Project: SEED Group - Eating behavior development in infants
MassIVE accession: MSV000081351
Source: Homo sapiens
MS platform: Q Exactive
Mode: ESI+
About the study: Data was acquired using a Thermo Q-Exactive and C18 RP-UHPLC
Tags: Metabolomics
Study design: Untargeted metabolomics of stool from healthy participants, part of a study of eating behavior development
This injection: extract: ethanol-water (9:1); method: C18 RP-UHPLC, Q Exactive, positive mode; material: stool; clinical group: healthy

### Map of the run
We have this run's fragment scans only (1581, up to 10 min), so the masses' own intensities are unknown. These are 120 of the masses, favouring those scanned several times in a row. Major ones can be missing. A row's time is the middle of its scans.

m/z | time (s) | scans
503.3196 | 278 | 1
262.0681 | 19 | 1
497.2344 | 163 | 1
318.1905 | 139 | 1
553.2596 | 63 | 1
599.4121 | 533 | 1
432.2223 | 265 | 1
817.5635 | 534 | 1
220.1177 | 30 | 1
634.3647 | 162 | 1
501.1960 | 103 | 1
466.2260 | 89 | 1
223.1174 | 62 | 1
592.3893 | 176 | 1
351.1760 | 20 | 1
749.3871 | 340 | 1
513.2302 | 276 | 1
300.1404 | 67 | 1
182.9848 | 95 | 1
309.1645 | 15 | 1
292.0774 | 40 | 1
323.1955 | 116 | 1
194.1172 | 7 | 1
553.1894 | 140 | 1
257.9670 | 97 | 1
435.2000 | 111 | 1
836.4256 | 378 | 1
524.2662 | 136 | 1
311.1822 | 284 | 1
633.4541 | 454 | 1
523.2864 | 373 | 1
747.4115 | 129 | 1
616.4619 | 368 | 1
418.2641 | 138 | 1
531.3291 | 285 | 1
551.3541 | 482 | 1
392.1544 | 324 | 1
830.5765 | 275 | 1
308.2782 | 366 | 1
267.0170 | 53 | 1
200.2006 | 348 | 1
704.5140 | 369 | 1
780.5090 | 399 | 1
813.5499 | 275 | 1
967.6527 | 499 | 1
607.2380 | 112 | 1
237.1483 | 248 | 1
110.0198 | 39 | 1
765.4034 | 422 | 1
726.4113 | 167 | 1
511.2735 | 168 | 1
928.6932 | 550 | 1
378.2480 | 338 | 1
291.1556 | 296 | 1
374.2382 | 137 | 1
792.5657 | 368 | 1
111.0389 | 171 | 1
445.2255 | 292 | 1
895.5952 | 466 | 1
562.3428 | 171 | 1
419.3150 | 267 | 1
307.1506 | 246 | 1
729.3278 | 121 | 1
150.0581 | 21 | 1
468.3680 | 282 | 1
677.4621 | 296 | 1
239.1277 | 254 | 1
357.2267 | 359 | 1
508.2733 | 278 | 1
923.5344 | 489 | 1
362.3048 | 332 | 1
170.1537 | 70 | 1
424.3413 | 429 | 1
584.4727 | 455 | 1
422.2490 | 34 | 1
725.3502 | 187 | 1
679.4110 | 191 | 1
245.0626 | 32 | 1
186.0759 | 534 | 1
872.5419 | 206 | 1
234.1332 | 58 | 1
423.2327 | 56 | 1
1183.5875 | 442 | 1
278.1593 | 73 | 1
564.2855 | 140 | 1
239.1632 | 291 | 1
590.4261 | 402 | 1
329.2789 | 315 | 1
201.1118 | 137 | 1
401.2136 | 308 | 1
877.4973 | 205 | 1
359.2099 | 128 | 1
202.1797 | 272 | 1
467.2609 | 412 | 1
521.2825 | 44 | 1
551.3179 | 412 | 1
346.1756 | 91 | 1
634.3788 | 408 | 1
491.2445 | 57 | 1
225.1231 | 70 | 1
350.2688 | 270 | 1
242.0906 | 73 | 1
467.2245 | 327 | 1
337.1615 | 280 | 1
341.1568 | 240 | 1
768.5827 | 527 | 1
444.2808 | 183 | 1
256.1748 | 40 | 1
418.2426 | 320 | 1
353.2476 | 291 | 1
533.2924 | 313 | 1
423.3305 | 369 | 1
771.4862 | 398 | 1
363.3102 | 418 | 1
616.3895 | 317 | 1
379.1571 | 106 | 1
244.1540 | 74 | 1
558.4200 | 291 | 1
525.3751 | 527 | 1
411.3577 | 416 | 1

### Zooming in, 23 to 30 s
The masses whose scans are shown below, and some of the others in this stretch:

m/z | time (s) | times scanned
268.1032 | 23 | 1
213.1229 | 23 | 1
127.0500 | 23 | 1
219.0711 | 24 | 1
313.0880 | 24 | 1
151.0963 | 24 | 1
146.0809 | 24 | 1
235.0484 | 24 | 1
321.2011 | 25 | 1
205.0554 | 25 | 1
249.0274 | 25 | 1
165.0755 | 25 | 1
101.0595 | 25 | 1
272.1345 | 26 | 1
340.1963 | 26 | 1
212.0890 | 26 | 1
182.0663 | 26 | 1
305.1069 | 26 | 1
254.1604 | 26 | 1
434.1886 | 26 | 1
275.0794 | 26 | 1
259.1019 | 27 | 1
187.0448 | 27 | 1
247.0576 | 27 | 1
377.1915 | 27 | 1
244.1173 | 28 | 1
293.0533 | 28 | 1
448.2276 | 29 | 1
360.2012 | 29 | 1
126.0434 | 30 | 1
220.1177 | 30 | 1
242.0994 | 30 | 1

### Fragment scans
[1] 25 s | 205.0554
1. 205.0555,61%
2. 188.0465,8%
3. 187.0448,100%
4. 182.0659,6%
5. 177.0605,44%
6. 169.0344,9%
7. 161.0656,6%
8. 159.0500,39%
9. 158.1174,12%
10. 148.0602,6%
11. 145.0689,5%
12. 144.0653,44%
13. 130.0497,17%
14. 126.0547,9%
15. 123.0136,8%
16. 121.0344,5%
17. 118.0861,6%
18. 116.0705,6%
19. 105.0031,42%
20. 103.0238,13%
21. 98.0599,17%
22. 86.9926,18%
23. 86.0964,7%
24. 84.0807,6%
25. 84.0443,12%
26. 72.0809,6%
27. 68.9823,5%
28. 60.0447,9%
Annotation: Losses from the precursor: H2O to 187.0448, CO to 177.0605, CH2O2 to 159.0500. No formula scored well. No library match.

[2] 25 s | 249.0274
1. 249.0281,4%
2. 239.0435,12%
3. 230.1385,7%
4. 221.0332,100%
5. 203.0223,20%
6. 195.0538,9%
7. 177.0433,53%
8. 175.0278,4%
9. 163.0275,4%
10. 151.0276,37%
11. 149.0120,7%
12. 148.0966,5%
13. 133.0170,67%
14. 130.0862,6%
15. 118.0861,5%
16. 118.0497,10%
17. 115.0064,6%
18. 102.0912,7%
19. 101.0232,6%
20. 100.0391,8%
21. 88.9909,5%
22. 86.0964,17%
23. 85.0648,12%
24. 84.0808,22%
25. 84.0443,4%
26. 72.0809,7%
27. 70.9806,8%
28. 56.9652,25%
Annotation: Probably not a sample metabolite as such: calcium adduct ion, CaC7H13O7+. (p = 0.90)

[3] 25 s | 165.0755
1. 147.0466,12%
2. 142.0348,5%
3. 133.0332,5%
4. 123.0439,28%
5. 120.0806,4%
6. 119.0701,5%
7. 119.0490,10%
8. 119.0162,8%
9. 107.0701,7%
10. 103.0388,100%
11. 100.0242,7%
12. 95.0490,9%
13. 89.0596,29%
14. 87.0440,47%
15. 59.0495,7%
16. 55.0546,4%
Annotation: Fragments: 107.0701 C4H11O3+, 103.0388 C4H7O3+, 89.0596 C4H9O2+, 87.0440 C4H7O2+. C6H13O5+; most likely C6H12O5 as [M+H]+. No structure assigned. (p = 0.97)

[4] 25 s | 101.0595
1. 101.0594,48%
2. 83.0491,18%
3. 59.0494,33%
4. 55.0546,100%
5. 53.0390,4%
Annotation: C5H9O2+; most likely C5H8O2 as [M+H]+. No structure assigned. (p = 0.99).
Chance of each structure for C5H8O2 [M+H]+: 0.44 5-valerolactone, O=C1CCCCO1; 0.05 Gamma-Valerolactone, CC1CCC(=O)O1; 0.51 not listed

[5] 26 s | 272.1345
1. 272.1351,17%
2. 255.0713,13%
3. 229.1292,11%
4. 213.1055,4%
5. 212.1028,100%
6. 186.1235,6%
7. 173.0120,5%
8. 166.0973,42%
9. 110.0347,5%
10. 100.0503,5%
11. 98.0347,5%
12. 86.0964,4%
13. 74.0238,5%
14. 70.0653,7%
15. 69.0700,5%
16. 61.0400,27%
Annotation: Losses from the precursor: HNCO to 229.1292. C10H18N5O4+; most likely C10H17N5O4 as [M+H]+. No structure assigned. (p = 0.86) Likely class: Carboxylic acids and derivatives.

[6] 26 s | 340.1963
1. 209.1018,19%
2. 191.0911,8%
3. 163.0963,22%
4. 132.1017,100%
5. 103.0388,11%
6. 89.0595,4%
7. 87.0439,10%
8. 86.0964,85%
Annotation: Assigned ions: 209.1018 C8H17O6+, 163.0963 C7H15O4+, 132.1017 C6H14NO2+, 103.0388 C4H7O3+, 87.0439 C4H7O2+, 86.0964 C5H12N+. Tentative composition C14H30NO8+. (p = 0.66)

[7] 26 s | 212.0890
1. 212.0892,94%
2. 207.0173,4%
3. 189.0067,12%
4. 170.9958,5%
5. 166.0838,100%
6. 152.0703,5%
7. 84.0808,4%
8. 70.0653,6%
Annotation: Losses from the precursor: CH2O2 to 166.0838. C8H15NNaO4+; most likely C8H15NO4 as [M+Na]+. No structure assigned. (p = 0.82).
Chance of each structure for C8H15NO4 [M+Na]+: 0.14 2-[(R)-1-carboxyethylamino]pentanoic acid, CCCC(NC(C)C(=O)O)C(=O)O; 0.03 Carboxyethylvaline, CC(C)C(NCCC(=O)O)C(=O)O; 0.03 1-hydroxyhexanoylglycine, CCCCC(NCC(=O)O)C(=O)O; 0.80 not listed

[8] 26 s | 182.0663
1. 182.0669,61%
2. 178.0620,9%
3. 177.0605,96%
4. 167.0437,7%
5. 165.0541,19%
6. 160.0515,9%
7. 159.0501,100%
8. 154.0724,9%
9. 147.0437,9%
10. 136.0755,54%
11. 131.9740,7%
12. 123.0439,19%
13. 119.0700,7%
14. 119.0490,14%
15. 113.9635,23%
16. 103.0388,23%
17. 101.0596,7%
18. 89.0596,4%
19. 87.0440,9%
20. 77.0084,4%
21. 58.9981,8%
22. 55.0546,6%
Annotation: Tentative composition C6H8N5O2+. This scan alone may not settle the call.

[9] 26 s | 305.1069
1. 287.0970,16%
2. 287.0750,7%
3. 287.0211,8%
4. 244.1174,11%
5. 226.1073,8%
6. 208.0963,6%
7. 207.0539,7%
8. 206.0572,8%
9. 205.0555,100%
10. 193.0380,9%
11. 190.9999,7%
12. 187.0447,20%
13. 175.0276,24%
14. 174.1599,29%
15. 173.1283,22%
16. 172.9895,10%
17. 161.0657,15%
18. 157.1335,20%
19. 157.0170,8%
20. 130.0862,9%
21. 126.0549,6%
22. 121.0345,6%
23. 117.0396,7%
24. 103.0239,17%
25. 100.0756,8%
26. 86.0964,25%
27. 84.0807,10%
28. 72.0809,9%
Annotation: Losses from the precursor: H2O to 287.0970. Low-mass fragments fit 126.0549 C6H8NO2+, 100.0756 C5H10NO+, 86.0964 C5H12N+, 84.0807 C5H10N+, 72.0809 C4H10N+. Often a marker: 86.0964 (leucine or isoleucine immonium); isomers are possible. No formula scored well. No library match.

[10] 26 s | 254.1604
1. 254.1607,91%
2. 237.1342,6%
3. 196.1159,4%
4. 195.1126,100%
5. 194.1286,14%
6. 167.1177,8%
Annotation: Assigned ions: 237.1342 C11H17N4O2+, 195.1126 C10H15N2O2+, 194.1286 C10H16N3O+, 167.1177 C9H15N2O+. [M+H]+ of C11H19N5O2; a weak lead is Verpacamide A, NC(N)=NCCCC1NC(=O)C2CCCN2C1=O or something close to it. (p = 0.60) Likely class: Carboxylic acids and derivatives.

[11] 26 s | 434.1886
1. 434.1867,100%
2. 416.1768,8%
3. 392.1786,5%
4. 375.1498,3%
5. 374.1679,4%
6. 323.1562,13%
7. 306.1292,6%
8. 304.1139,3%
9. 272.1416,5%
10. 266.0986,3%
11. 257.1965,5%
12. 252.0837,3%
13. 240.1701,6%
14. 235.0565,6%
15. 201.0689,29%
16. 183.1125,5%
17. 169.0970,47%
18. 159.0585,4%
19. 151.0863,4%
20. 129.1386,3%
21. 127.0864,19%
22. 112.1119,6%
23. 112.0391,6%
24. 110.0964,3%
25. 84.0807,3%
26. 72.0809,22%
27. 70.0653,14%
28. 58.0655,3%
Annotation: Fragment formulas: 416.1768 C17H30N5O3S2+, 323.1562 C12H27N4O2S2+, 169.0970 C8H13N2O2+, 127.0864 C6H11N2O+, 72.0809 C4H10N+, 70.0653 C4H8N+. C17H32N5O4S2+; most likely C17H31N5O4S2 as [M+H]+. No structure assigned. (p = 0.87)

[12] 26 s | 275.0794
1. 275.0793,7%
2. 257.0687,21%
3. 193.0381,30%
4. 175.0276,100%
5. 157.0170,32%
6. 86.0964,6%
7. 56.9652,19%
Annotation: Reads as metal adduct ion. (p = 0.50)

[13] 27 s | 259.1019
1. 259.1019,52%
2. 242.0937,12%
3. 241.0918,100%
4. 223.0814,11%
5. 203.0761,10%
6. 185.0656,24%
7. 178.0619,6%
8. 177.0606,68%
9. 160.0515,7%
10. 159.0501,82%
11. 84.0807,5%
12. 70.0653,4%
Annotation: Losses from the precursor: H2O to 241.0918, 2 H2O to 223.0814. No formula scored well. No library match.

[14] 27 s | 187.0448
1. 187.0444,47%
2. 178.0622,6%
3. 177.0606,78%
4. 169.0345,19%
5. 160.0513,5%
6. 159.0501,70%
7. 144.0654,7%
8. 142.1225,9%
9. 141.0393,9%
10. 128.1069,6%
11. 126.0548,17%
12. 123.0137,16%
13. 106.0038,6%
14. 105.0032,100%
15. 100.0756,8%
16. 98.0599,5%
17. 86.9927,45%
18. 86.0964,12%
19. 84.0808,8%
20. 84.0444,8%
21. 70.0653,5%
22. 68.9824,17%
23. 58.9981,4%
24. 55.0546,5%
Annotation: Losses from the precursor: H2O to 169.0345, CO to 159.0501. No formula scored well. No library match.

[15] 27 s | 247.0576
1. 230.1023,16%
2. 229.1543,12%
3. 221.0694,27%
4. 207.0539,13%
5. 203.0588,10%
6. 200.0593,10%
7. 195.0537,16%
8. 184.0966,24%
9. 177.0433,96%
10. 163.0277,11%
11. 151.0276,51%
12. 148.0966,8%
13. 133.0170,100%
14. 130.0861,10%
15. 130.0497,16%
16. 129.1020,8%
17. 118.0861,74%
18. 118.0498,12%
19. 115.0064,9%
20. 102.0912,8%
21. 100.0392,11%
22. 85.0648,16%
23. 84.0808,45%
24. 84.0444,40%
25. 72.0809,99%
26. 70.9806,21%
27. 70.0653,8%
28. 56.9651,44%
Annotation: Low-mass fragments fit 130.0497 C5H8NO3+, 118.0861 C5H12NO2+, 84.0808 C5H10N+, 84.0444 C4H6NO+, 72.0809 C4H10N+. Often a marker: 84.0808 (lysine or pipecolate immonium), 84.0444 (glutamate or glutamine fragment); isomers are possible. No formula scored well. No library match.

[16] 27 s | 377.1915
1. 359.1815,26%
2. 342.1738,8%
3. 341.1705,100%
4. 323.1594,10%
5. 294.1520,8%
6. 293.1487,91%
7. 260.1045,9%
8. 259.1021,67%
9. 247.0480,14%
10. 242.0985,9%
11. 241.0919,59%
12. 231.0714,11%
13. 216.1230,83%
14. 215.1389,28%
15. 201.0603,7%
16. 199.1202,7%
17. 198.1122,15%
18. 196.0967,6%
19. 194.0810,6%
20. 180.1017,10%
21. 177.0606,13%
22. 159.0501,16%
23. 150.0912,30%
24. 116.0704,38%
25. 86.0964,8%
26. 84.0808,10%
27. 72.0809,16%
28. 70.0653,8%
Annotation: Losses from the precursor: H2O to 359.1815, 2 H2O to 341.1705, C6H10O5 to 215.1389. C16H29N2O8+; most likely C16H28N2O8 as [M+H]+. No structure assigned. (p = 0.87). Likely class: Carboxylic acids and derivatives.
Chance of each structure for C16H28N2O8 [M+H]+: 0.09 CC(C)C(NCC(=O)C(O)C(O)C(O)CO)C(=O)N1CCCC1C(=O)O (in silico); 0.05 CC(C)C(NCC1(O)OC(CO)C(O)C1O)C(=O)N1CCCC1C(=O)O (in silico); 0.86 not listed

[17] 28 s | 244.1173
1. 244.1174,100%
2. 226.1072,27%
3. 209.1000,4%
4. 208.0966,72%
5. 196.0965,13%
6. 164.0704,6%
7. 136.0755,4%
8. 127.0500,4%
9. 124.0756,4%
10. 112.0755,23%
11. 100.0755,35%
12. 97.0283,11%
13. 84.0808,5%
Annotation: The ion is C11H18NO5+. (p = 0.99).
Chance of each structure for C11H19NO6 [M+H-H2O]+: 0.09 O=C1CCCCN1CC1(O)OC(CO)C(O)C1O (in silico); 0.04 O=C1CCCCN1CC1(O)OCC(O)C(O)C1O (in silico); 0.87 not listed

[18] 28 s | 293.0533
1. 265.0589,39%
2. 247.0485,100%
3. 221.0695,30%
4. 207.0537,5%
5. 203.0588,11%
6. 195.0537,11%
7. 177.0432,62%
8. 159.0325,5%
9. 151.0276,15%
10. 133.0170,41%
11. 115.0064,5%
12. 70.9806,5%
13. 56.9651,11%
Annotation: Probably not a sample metabolite as such: calcium adduct ion, CaC9H17O8+. (p = 0.74)

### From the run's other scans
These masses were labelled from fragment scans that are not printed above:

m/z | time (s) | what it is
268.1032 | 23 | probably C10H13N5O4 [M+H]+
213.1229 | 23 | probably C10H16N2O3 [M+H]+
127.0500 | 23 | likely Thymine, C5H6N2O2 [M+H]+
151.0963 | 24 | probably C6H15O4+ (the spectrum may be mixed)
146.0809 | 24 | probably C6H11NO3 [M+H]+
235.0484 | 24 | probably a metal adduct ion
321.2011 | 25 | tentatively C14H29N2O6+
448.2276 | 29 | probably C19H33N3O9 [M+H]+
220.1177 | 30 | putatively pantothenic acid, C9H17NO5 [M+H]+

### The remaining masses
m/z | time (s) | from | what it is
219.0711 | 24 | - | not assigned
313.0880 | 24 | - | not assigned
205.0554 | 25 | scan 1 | not assigned
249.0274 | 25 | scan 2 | probably a calcium adduct ion
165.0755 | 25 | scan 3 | probably C6H12O5 [M+H]+
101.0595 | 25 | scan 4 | probably C5H8O2 [M+H]+
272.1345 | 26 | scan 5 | probably C10H17N5O4 [M+H]+
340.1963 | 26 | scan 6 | tentatively C14H30NO8+
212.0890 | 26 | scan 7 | probably C8H15NO4 [M+Na]+
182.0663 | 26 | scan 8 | tentatively C6H8N5O2+
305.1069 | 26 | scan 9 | not assigned
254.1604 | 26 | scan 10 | tentatively Verpacamide A or an isomer, C11H19N5O2 [M+H]+
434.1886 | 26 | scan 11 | probably C17H31N5O4S2 [M+H]+
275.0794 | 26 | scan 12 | probably a metal adduct ion
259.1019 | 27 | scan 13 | not assigned
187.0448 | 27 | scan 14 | not assigned
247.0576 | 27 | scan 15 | not assigned
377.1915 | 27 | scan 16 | probably C16H28N2O8 [M+H]+
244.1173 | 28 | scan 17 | C11H18NO5+
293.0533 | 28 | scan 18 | probably a calcium adduct ion
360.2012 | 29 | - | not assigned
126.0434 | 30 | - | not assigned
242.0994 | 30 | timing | probably [M+Na]+ of the molecule that gives 220.1177 (putatively pantothenic acid)

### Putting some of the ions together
- At 30 s, 2 masses probably come from one molecule, putatively pantothenic acid (C9H17NO5): 220.1177 [M+H]+ and 242.0994 [M+Na]+.